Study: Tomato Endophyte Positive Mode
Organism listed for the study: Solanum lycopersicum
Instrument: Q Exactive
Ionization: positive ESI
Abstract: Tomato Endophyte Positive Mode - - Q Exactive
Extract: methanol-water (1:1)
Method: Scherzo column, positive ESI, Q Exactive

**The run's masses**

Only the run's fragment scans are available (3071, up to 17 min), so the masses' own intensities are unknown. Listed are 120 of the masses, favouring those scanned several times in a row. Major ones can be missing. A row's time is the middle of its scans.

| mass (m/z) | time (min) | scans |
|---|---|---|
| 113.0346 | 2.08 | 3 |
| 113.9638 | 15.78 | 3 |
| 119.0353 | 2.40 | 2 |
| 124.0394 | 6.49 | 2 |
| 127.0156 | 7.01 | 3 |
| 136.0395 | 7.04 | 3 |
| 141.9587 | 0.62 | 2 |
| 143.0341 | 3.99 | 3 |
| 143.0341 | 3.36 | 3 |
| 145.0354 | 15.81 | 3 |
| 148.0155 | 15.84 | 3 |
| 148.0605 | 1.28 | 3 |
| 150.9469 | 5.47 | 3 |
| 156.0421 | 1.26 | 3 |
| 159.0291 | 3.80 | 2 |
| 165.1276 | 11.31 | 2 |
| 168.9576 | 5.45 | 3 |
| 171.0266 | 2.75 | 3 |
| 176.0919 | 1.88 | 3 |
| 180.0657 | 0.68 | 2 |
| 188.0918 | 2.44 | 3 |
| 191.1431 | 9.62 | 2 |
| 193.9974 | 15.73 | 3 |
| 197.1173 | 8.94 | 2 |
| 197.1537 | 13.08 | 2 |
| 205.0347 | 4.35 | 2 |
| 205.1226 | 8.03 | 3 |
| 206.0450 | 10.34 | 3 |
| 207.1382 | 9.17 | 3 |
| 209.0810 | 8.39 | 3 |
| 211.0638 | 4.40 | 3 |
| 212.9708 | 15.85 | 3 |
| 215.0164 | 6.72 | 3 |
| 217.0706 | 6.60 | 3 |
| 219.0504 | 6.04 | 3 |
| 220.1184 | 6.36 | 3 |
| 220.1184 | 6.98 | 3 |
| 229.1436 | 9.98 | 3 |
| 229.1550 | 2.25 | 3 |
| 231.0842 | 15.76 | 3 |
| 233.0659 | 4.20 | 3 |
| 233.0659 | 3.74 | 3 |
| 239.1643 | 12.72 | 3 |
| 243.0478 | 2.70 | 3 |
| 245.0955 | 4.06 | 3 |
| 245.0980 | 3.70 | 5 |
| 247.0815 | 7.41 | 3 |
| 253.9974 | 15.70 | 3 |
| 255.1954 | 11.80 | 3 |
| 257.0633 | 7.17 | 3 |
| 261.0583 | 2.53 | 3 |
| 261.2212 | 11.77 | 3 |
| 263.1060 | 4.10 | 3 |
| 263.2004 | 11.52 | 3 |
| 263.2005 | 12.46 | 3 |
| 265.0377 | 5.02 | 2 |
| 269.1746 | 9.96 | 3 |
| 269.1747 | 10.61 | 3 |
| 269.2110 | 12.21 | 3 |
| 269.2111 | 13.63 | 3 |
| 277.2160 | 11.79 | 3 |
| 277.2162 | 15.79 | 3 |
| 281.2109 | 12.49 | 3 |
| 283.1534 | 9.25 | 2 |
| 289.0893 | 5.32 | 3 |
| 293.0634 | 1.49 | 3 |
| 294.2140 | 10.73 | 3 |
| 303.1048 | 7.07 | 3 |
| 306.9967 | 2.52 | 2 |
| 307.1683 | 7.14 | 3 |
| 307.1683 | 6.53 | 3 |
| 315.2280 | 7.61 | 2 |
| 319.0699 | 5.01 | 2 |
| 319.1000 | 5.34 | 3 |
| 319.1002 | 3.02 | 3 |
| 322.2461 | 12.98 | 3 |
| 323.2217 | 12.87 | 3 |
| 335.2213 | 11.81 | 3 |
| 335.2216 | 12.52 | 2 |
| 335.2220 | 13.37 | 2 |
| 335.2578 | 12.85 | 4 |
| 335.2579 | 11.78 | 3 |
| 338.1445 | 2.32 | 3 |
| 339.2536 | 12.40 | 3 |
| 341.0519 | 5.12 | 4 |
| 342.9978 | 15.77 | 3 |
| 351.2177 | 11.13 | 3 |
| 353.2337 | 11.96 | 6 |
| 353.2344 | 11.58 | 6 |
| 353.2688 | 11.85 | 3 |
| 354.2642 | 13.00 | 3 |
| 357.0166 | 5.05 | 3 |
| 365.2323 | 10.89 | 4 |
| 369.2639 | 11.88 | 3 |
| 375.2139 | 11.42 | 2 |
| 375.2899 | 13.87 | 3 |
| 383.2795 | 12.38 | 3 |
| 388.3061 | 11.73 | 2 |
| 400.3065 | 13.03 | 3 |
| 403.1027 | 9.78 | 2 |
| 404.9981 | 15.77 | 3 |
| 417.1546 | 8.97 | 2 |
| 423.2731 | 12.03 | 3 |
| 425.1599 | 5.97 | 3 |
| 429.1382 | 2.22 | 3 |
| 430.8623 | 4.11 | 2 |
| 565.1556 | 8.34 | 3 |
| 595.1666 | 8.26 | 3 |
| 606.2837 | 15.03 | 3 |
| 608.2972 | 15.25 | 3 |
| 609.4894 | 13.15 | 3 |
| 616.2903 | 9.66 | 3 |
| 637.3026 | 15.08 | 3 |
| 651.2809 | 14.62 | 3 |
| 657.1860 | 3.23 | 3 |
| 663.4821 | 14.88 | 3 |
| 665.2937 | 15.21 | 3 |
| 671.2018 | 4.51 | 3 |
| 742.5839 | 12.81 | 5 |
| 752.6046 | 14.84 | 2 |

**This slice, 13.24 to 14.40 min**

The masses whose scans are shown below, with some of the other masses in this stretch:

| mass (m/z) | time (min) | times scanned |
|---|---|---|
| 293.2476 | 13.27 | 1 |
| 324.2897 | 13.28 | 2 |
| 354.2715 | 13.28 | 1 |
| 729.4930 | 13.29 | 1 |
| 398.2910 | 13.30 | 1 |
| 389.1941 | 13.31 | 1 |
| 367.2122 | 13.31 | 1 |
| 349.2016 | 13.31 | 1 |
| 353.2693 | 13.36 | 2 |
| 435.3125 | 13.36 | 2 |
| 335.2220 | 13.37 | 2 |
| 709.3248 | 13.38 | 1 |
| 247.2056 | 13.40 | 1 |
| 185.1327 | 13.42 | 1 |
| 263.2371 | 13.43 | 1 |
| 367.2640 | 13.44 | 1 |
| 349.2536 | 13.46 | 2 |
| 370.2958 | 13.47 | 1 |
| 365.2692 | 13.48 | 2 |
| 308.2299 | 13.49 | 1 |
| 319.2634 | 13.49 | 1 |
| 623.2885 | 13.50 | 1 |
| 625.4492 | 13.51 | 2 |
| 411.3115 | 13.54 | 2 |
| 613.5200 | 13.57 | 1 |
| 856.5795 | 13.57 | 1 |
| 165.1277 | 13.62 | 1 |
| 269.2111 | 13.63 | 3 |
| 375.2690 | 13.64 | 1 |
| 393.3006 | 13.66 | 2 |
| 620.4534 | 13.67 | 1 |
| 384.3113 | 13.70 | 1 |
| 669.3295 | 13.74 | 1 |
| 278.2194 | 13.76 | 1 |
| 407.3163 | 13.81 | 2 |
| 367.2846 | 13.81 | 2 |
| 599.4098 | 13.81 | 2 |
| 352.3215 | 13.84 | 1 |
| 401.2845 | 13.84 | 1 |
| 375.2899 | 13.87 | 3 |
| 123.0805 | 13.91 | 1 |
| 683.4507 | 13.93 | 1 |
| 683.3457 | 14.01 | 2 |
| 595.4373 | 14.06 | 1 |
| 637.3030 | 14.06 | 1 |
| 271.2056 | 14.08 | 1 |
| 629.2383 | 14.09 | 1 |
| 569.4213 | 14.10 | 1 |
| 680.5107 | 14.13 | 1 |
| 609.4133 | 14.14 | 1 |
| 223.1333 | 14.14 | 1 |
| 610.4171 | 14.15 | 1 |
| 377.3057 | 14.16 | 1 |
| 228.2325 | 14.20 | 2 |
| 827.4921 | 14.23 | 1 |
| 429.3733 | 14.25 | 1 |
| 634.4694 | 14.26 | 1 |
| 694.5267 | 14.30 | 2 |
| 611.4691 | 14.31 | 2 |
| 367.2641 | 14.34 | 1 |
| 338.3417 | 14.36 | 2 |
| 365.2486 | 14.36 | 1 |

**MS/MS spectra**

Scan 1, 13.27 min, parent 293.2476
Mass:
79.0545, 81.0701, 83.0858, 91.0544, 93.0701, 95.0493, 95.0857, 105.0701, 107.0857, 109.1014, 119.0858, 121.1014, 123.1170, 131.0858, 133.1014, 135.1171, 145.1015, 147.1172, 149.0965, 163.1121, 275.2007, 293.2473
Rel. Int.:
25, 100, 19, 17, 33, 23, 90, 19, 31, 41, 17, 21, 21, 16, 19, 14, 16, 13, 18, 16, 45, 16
Tentatively the lipid FA 18:3 methyl ester (C19H32O2, [M+H]+).
Fragment ions:
  79.0545 = C6H7+
  81.0701 = C6H9+
  83.0858 = C6H11+
  91.0544 = C7H7+
  93.0701 = C7H9+
  95.0493 = C6H7O+
  95.0857 = C7H11+
  105.0701 = C8H9+
  107.0857 = C8H11+
  109.1014 = C8H13+
  119.0858 = C9H11+
  123.1170 = C9H15+
  131.0858 = C10H11+
  133.1014 = C10H13+
  135.1171 = C10H15+
  145.1015 = C11H13+
  147.1172 = C11H15+
  149.0965 = C10H13O+
  163.1121 = C11H15O+
  293.2473 = C19H33O2+ (precursor)

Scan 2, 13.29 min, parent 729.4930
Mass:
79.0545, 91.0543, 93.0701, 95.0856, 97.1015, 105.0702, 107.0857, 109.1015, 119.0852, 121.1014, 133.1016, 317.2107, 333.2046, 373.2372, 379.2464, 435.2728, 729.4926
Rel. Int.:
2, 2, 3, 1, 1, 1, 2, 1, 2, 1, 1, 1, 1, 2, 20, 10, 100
Fragments with one fitting formula: 133.1016 C10H13+, 119.0852 C9H11+, 107.0857 C8H11+, 105.0702 C8H9+, 95.0856 C7H11+, 93.0701 C7H9+, 91.0543 C7H7+, 79.0545 C6H7+. Ranked ion formulas (unconfirmed): C41H70NaO9+, score 0.24. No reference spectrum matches.

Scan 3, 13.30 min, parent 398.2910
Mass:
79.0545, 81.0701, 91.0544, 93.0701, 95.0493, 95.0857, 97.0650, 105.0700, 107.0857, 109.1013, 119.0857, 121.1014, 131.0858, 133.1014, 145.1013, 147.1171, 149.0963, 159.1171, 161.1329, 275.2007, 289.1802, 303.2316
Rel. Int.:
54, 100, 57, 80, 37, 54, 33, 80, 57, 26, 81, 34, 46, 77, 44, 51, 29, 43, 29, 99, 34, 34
C22H40NO5+; most likely C22H36O5 as [M+NH4]+. No structure assigned.
Fragment ions:
  79.0545 = C6H7+
  81.0701 = C6H9+
  91.0544 = C7H7+
  93.0701 = C7H9+
  95.0493 = C6H7O+
  95.0857 = C7H11+
  97.0650 = C6H9O+
  105.0700 = C8H9+
  107.0857 = C8H11+
  109.1013 = C8H13+
  119.0857 = C9H11+
  131.0858 = C10H11+
  133.1014 = C10H13+
  145.1013 = C11H13+
  147.1171 = C11H15+
  149.0963 = C10H13O+
  159.1171 = C12H15+
  161.1329 = C12H17+
  303.2316 = C20H31O2+

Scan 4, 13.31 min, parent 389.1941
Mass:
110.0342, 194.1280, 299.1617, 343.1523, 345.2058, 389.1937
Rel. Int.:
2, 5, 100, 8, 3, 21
C20H30NaO6+; most likely C20H30O6 as [M+Na]+. No structure assigned.
Fragment ions:
  299.1617 = C17H24NaO3+
  343.1523 = C18H24NaO5+
  389.1937 = C20H30NaO6+ (precursor)

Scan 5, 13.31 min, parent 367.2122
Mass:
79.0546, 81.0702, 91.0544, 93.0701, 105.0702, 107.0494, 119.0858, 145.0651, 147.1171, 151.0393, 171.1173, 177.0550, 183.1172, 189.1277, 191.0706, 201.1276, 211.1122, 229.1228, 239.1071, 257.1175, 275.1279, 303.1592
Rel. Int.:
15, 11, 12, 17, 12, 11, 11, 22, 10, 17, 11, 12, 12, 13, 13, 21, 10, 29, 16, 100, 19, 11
Comes out with scan 4, and the two masses fit one molecule, C20H30O6, as [M+Na]+ there and [M+H]+ here. So this ion is probably C20H31O6+.
Fragment ions:
  79.0546 = C6H7+
  81.0702 = C6H9+
  91.0544 = C7H7+
  93.0701 = C7H9+
  105.0702 = C8H9+
  107.0494 = C7H7O+
  119.0858 = C9H11+
  145.0651 = C10H9O+
  147.1171 = C11H15+
  151.0393 = C8H7O3+
  171.1173 = C13H15+
  177.0550 = C10H9O3+
  183.1172 = C14H15+
  189.1277 = C13H17O+
  191.0706 = C11H11O3+
  201.1276 = C14H17O+
  303.1592 = C18H23O4+

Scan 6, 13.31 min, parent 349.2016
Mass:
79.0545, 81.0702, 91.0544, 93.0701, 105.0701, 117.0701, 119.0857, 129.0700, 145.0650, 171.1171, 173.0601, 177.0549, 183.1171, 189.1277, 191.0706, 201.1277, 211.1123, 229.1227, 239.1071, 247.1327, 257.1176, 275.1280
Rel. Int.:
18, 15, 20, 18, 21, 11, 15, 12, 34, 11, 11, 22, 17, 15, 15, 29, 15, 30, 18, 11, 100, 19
Tentative composition C20H29O5+.
Fragment ions:
  79.0545 = C6H7+
  81.0702 = C6H9+
  91.0544 = C7H7+
  93.0701 = C7H9+
  105.0701 = C8H9+
  117.0701 = C9H9+
  119.0857 = C9H11+
  129.0700 = C10H9+
  145.0650 = C10H9O+
  171.1171 = C13H15+
  173.0601 = C11H9O2+
  177.0549 = C10H9O3+
  183.1171 = C14H15+
  189.1277 = C13H17O+
  191.0706 = C11H11O3+
  201.1277 = C14H17O+
  229.1227 = C15H17O2+
  247.1327 = C15H19O3+
  275.1280 = C16H19O4+

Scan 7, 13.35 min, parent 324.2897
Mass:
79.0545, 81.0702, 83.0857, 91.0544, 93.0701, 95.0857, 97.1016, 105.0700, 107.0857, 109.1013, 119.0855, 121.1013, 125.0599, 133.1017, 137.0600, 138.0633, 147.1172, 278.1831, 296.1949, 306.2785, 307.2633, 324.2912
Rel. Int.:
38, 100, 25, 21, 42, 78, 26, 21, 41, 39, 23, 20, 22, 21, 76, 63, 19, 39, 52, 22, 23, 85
C20H38NO2+; most likely C20H37NO2 as [M+H]+. No structure assigned.
Fragment ions:
  79.0545 = C6H7+
  81.0702 = C6H9+
  83.0857 = C6H11+
  91.0544 = C7H7+
  93.0701 = C7H9+
  95.0857 = C7H11+
  97.1016 = C7H13+
  105.0700 = C8H9+
  107.0857 = C8H11+
  109.1013 = C8H13+
  119.0855 = C9H11+
  125.0599 = C7H9O2+
  133.1017 = C10H13+
  137.0600 = C8H9O2+
  147.1172 = C11H15+
  306.2785 = C20H36NO+
  307.2633 = C20H35O2+
  324.2912 = C20H38NO2+ (precursor)

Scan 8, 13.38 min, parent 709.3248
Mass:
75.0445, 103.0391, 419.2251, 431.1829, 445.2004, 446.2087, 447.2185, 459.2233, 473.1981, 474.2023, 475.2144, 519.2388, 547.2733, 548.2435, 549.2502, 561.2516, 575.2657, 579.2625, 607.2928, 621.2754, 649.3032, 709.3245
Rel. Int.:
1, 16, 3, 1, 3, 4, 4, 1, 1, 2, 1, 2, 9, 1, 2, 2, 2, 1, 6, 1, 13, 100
Precursor loses C2H4O2 to 649.3032, C6H10O5 to 547.2733. Fragments with one fitting formula: 103.0391 C4H7O3+. No formula scored well. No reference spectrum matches.

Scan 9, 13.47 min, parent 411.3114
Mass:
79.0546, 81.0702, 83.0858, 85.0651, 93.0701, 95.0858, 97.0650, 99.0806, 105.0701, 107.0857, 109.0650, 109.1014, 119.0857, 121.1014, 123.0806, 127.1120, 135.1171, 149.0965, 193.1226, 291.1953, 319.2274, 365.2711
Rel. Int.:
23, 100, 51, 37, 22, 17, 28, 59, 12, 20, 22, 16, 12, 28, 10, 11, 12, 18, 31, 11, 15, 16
Tentative composition C24H43O5+. This ion alone may not settle the call.
Fragment ions:
  79.0546 = C6H7+
  81.0702 = C6H9+
  83.0858 = C6H11+
  85.0651 = C5H9O+
  93.0701 = C7H9+
  95.0858 = C7H11+
  97.0650 = C6H9O+
  99.0806 = C6H11O+
  105.0701 = C8H9+
  107.0857 = C8H11+
  109.0650 = C7H9O+
  109.1014 = C8H13+
  119.0857 = C9H11+
  123.0806 = C8H11O+
  127.1120 = C8H15O+
  135.1171 = C10H15+
  149.0965 = C10H13O+
  193.1226 = C12H17O2+

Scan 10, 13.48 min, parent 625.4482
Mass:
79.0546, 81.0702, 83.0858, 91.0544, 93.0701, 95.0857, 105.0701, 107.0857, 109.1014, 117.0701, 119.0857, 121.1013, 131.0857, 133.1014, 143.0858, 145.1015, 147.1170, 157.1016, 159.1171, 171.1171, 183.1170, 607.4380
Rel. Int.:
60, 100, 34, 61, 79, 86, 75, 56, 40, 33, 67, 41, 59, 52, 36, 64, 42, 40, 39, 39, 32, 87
Precursor loses H2O to 607.4380. Ranked ion formulas (unconfirmed): C39H61O6+, score 0.77; C36H65O6S+, score 0.09. The first would be C39H60O6 as [M+H]+. Under C39H61O6+: fragments: 607.4380 C39H59O5+, 183.1170 C14H15+, 171.1171 C13H15+, 159.1171 C12H15+, 157.1016 C12H13+, 147.1170 C11H15+, 145.1015 C11H13+, 143.0858 C11H11+, 133.1014 C10H13+, 131.0857 C10H11+, 119.0857 C9H11+, 117.0701 C9H9+, 109.1014 C8H13+, 107.0857 C8H11+, 105.0701 C8H9+, 95.0857 C7H11+, 93.0701 C7H9+, 91.0544 C7H7+, 83.0858 C6H11+, 81.0702 C6H9+, 79.0546 C6H7+. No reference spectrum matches.

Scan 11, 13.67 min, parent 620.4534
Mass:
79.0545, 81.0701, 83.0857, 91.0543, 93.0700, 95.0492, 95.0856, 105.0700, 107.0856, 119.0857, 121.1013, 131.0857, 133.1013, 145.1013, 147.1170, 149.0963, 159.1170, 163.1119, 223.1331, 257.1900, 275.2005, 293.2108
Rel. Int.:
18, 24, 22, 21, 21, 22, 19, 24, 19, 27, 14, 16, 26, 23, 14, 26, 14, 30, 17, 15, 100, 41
Tentative composition C36H62NO7+.
Fragment ions:
  79.0545 = C6H7+
  81.0701 = C6H9+
  83.0857 = C6H11+
  91.0543 = C7H7+
  93.0700 = C7H9+
  95.0492 = C6H7O+
  95.0856 = C7H11+
  105.0700 = C8H9+
  107.0856 = C8H11+
  119.0857 = C9H11+
  131.0857 = C10H11+
  133.1013 = C10H13+
  145.1013 = C11H13+
  147.1170 = C11H15+
  149.0963 = C10H13O+
  159.1170 = C12H15+
  163.1119 = C11H15O+
  223.1331 = C13H19O3+
  257.1900 = C18H25O+
  275.2005 = C18H27O2+
  293.2108 = C18H29O3+

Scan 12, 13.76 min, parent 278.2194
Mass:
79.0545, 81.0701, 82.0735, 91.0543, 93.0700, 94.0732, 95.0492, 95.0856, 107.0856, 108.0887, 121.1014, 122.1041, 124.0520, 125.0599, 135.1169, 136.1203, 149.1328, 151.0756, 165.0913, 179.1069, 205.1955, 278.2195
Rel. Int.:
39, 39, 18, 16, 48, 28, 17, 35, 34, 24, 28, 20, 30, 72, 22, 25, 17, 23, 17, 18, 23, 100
Tentatively the lipid FA 18:3;O (C18H30O3, [M+H-H2O]+). The selected precursor is its M+1 isotope peak.

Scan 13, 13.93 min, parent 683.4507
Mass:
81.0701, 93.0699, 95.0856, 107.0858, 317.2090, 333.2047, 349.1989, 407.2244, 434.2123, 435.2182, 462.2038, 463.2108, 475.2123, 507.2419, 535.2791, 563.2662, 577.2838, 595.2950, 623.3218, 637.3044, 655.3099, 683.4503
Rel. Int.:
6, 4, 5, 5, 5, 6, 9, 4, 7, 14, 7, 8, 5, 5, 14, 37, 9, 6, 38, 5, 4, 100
Fragments with one fitting formula: 107.0858 C8H11+, 95.0856 C7H11+, 93.0699 C7H9+, 81.0701 C6H9+. No formula scored well. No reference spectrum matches.

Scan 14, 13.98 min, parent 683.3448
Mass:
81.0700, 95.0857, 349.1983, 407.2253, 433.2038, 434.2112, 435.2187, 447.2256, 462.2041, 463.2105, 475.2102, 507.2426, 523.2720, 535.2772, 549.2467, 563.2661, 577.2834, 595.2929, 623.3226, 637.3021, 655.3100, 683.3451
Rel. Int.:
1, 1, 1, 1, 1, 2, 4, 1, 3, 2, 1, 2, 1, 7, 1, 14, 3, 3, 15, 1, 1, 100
Precursor loses C2H6O to 637.3021, C2H4O2 to 623.3226. Fragments with one fitting formula: 95.0857 C7H11+, 81.0700 C6H9+. No formula scored well. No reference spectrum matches.

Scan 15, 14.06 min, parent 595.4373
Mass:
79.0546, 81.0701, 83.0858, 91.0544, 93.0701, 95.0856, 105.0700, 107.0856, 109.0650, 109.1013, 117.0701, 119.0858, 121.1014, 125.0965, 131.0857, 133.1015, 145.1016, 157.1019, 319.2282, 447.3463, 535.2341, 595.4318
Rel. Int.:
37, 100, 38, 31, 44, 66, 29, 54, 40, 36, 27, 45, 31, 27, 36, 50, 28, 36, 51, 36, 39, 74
Fragments with one fitting formula: 157.1019 C12H13+, 145.1016 C11H13+, 133.1015 C10H13+, 131.0857 C10H11+, 125.0965 C8H13O+, 119.0858 C9H11+, 117.0701 C9H9+, 109.1013 C8H13+, 109.0650 C7H9O+, 107.0856 C8H11+, 105.0700 C8H9+, 95.0856 C7H11+, 93.0701 C7H9+, 91.0544 C7H7+, 83.0858 C6H11+, 81.0701 C6H9+, 79.0546 C6H7+. Ranked ion formulas (unconfirmed): C38H59O5+, score 0.43. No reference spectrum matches.

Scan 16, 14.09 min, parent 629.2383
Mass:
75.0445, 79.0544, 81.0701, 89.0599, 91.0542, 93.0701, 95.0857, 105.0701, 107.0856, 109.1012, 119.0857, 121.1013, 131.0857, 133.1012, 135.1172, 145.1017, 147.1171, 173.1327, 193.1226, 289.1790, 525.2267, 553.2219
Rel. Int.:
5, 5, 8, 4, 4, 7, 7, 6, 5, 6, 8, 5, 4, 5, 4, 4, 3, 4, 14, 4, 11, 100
Tentative composition C35H34N4NaO6+. This ion alone may not settle the call.
Fragment ions:
  75.0445 = C3H7O2+
  79.0544 = C6H7+
  81.0701 = C6H9+
  91.0542 = C7H7+
  93.0701 = C7H9+
  95.0857 = C7H11+
  105.0701 = C8H9+
  107.0856 = C8H11+
  109.1012 = C8H13+
  119.0857 = C9H11+
  133.1012 = C10H13+
  193.1226 = C12H17O2+

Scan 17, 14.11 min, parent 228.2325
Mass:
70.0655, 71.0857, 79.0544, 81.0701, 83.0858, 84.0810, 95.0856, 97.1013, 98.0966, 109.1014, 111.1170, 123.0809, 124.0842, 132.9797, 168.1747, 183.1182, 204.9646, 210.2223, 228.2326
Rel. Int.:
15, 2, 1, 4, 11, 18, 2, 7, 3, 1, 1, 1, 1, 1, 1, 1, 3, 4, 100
C14H30NO+; most likely C14H29NO as [M+H]+. No structure assigned.
Fragment ions:
  70.0655 = C4H8N+
  71.0857 = C5H11+
  81.0701 = C6H9+
  83.0858 = C6H11+
  84.0810 = C5H10N+
  95.0856 = C7H11+
  97.1013 = C7H13+
  98.0966 = C6H12N+
  109.1014 = C8H13+
  111.1170 = C8H15+
  210.2223 = C14H28N+
  228.2326 = C14H30NO+ (precursor)
Candidates for C14H29NO [M+H]+, with the chance of each:
  N-tetradecylidenehydroxylamine, CCCCCCCCCCCCCC=NO: 15%
  none of these: 85%

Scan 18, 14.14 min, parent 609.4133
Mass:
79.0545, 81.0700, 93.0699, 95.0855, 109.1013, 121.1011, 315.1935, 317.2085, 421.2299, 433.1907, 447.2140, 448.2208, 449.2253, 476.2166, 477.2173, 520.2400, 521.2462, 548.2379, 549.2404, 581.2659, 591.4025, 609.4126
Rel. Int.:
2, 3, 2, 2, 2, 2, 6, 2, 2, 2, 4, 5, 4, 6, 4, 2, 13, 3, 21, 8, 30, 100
C36H58NaO6+; most likely C36H58O6 as [M+Na]+. No structure assigned.

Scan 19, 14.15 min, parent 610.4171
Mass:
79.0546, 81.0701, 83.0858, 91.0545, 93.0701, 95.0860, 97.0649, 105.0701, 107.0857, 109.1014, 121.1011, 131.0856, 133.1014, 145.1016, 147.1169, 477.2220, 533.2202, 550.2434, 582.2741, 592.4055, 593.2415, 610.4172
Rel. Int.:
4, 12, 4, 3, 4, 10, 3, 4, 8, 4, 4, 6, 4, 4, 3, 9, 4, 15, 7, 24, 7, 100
C36H58NaO6+; most likely C36H58O6 as [M+Na]+. No structure assigned. The selected precursor is its M+1 isotope peak.

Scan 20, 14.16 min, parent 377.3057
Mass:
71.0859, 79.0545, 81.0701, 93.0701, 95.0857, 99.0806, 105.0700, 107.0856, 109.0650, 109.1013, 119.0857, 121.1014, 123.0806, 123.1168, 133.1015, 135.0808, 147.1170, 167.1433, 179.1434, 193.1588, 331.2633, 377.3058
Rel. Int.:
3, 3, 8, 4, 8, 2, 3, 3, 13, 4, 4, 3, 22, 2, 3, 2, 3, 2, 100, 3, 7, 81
The ion is C24H41O3+.
Fragment ions:
  81.0701 = C6H9+
  95.0857 = C7H11+
  109.0650 = C7H9O+
  109.1013 = C8H13+
  123.0806 = C8H11O+
  179.1434 = C12H19O+
  331.2633 = C22H35O2+
  377.3058 = C24H41O3+ (precursor)

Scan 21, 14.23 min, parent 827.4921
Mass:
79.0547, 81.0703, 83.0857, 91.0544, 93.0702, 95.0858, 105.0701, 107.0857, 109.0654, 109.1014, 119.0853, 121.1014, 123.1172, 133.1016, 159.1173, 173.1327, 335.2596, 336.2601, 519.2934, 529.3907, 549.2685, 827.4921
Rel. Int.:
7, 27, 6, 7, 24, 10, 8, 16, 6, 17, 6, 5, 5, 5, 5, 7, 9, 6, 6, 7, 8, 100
Tentative composition C45H72NaO12+. This ion alone may not settle the call.
Fragment ions:
  79.0547 = C6H7+
  81.0703 = C6H9+
  83.0857 = C6H11+
  91.0544 = C7H7+
  93.0702 = C7H9+
  95.0858 = C7H11+
  105.0701 = C8H9+
  107.0857 = C8H11+
  109.0654 = C7H9O+
  109.1014 = C8H13+
  119.0853 = C9H11+
  123.1172 = C9H15+
  133.1016 = C10H13+
  159.1173 = C12H15+
  173.1327 = C13H17+
  335.2596 = C21H35O3+
  529.3907 = C33H53O5+
  827.4921 = C45H72NaO12+ (precursor)

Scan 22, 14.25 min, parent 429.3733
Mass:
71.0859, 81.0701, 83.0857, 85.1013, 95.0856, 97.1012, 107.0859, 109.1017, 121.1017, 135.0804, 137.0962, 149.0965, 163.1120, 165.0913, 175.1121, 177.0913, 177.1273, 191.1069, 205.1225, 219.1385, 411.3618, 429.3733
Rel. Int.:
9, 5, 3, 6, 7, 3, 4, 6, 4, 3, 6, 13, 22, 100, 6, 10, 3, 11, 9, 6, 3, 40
The ion is C29H49O2+.
Fragment ions:
  71.0859 = C5H11+
  81.0701 = C6H9+
  85.1013 = C6H13+
  95.0856 = C7H11+
  109.1017 = C8H13+
  137.0962 = C9H13O+
  149.0965 = C10H13O+
  163.1120 = C11H15O+
  165.0913 = C10H13O2+
  175.1121 = C12H15O+
  177.0913 = C11H13O2+
  191.1069 = C12H15O2+
  205.1225 = C13H17O2+
  219.1385 = C14H19O2+
  429.3733 = C29H49O2+ (precursor)

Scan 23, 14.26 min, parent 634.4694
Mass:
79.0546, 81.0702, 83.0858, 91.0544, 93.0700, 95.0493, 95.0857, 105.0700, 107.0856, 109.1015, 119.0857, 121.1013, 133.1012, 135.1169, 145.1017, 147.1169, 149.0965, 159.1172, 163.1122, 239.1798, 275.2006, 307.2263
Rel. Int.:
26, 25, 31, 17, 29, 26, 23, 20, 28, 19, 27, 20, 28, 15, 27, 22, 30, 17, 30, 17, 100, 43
Tentative composition C37H64NO7+.
Fragment ions:
  79.0546 = C6H7+
  81.0702 = C6H9+
  83.0858 = C6H11+
  91.0544 = C7H7+
  93.0700 = C7H9+
  95.0493 = C6H7O+
  95.0857 = C7H11+
  105.0700 = C8H9+
  107.0856 = C8H11+
  109.1015 = C8H13+
  119.0857 = C9H11+
  133.1012 = C10H13+
  135.1169 = C10H15+
  145.1017 = C11H13+
  147.1169 = C11H15+
  149.0965 = C10H13O+
  159.1172 = C12H15+
  163.1122 = C11H15O+
  239.1798 = C18H23+
  275.2006 = C18H27O2+
  307.2263 = C19H31O3+

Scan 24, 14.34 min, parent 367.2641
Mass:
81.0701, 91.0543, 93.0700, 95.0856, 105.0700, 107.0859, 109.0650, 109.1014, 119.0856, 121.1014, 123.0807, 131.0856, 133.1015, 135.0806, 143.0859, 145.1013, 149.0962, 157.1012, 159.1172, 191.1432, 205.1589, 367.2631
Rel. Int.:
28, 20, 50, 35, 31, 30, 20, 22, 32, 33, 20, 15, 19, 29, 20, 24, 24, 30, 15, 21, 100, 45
The ion is C25H35O2+.
Fragment ions:
  81.0701 = C6H9+
  91.0543 = C7H7+
  93.0700 = C7H9+
  95.0856 = C7H11+
  105.0700 = C8H9+
  107.0859 = C8H11+
  109.0650 = C7H9O+
  109.1014 = C8H13+
  119.0856 = C9H11+
  123.0807 = C8H11O+
  131.0856 = C10H11+
  133.1015 = C10H13+
  135.0806 = C9H11O+
  143.0859 = C11H11+
  145.1013 = C11H13+
  149.0962 = C10H13O+
  157.1012 = C12H13+
  159.1172 = C12H15+
  191.1432 = C13H19O+
  205.1589 = C14H21O+
  367.2631 = C25H35O2+ (precursor)
Candidates, with the chance of each:
  CC(C=O)=CC=CC=C(C)C=CC=C(C)C=CC1(O)C(C)(C)CCCC1(C)O as [M+H-H2O]+: 20%
  CC(C=O)=CC=CC=C(C)C=CC=C(C)C1C=C2C(C)(C)CCCC2(C)O1 as [M+H]+: 8%
  3-hydroxy-12'-apo-beta-carotenal, CC(C=O)=CC=CC=C(C)C=CC=C(C)C=CC1=C(C)CC(O)CC1(C)C as [M+H]+: 3%
  none of these: 69%

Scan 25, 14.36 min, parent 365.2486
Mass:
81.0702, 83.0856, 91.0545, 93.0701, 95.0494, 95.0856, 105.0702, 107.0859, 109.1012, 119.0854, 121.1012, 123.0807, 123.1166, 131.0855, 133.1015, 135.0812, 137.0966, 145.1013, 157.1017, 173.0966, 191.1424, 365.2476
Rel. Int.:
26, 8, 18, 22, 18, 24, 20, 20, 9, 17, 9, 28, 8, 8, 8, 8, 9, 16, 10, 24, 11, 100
Tentative composition C25H33O2+.
Fragment ions:
  81.0702 = C6H9+
  83.0856 = C6H11+
  91.0545 = C7H7+
  93.0701 = C7H9+
  95.0494 = C6H7O+
  95.0856 = C7H11+
  105.0702 = C8H9+
  107.0859 = C8H11+
  109.1012 = C8H13+
  119.0854 = C9H11+
  123.0807 = C8H11O+
  123.1166 = C9H15+
  131.0855 = C10H11+
  133.1015 = C10H13+
  135.0812 = C9H11O+
  137.0966 = C9H13O+
  145.1013 = C11H13+
  157.1017 = C12H13+
  173.0966 = C12H13O+
  191.1424 = C13H19O+
  365.2476 = C25H33O2+ (precursor)
Candidates, with the chance of each:
  CC(C)=CCCC(C)C1=CCC2(C)CC3C(C)=CC(=O)C3C(C=O)=CC=C12 as [M+H]+: 5%
  14,15-dehydro-ophiobolin G, CC(C)=CC=CC(C)=C1CCC2(C)CC3C(C)=CC(=O)C3C(C=O)=CCC12 as [M+H]+: 4%
  Ophiobolin A, CC(C)=CC1CC(C)C2(CCC3(C)CC4C(C(=O)CC4(C)O)C(C=O)=CCC32)O1 as [M+H-2H2O]+: 4%
  none of these: 87%

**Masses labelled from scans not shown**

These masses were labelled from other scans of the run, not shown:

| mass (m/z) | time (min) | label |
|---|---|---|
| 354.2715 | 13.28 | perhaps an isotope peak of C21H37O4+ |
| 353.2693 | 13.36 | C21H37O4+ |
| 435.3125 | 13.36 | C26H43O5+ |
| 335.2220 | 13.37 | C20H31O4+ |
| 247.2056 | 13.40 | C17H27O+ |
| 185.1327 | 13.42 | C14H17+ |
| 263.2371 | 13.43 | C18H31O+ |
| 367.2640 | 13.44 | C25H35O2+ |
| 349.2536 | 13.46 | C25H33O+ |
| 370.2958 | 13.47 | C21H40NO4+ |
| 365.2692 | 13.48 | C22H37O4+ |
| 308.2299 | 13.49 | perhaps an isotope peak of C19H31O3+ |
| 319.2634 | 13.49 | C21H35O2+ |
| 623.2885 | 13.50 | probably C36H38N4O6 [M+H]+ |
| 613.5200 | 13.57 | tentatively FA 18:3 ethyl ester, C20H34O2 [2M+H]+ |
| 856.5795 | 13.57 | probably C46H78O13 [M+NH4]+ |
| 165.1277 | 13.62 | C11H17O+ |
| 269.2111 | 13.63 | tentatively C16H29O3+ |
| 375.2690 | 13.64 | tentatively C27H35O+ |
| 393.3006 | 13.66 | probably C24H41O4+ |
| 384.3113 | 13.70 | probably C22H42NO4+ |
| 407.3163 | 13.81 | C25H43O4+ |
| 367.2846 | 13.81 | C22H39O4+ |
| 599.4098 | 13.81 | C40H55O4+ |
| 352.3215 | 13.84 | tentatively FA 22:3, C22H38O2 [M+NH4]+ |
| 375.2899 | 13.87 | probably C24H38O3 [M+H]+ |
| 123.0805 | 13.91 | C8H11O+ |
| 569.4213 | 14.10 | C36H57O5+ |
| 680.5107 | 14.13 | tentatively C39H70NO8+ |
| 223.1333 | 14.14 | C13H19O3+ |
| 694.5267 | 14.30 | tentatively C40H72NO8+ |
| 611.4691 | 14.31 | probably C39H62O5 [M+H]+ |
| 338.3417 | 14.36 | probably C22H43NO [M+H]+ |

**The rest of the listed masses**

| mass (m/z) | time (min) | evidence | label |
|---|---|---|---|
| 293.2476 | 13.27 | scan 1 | tentatively FA 18:3 methyl ester, C19H32O2 [M+H]+ |
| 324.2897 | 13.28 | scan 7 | probably C20H37NO2 [M+H]+ |
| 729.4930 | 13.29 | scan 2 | unassigned |
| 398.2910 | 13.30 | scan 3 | probably C22H36O5 [M+NH4]+ |
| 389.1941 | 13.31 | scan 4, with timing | probably [M+Na]+ of the molecule that gives 367.2122 (C20H30O6) |
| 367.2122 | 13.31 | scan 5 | probably C20H30O6 [M+H]+ |
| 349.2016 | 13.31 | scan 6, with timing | probably [M+H-H2O]+ of the molecule that gives 367.2122 (C20H30O6) |
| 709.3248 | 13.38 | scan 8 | unassigned |
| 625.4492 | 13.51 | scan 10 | unassigned |
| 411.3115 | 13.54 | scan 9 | tentatively C24H43O5+ |
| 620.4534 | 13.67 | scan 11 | tentatively C36H62NO7+ |
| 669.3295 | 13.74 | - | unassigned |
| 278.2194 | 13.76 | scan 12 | perhaps an isotope peak of C18H29O2+ |
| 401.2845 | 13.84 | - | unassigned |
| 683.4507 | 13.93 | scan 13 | unassigned |
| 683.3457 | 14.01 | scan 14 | unassigned |
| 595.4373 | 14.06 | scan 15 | unassigned |
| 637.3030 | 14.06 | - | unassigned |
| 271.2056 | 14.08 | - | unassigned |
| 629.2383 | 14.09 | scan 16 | tentatively C35H34N4NaO6+ |
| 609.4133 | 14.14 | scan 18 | probably C36H58O6 [M+Na]+ |
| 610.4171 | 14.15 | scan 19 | perhaps an isotope peak of C36H58NaO6+ |
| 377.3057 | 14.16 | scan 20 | C24H41O3+ |
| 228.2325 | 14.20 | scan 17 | probably C14H29NO [M+H]+ |
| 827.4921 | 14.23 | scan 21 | tentatively C45H72NaO12+ |
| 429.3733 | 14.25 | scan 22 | C29H49O2+ |
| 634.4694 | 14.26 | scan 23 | tentatively C37H64NO7+ |
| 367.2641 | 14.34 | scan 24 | C25H35O2+ |
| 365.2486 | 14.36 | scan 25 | tentatively C25H33O2+ |

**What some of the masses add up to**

- At 13.31 min, 3 masses probably come from one molecule, C20H30O6: 367.2122 [M+H]+, 389.1941 [M+Na]+ and 349.2016 [M+H-H2O]+.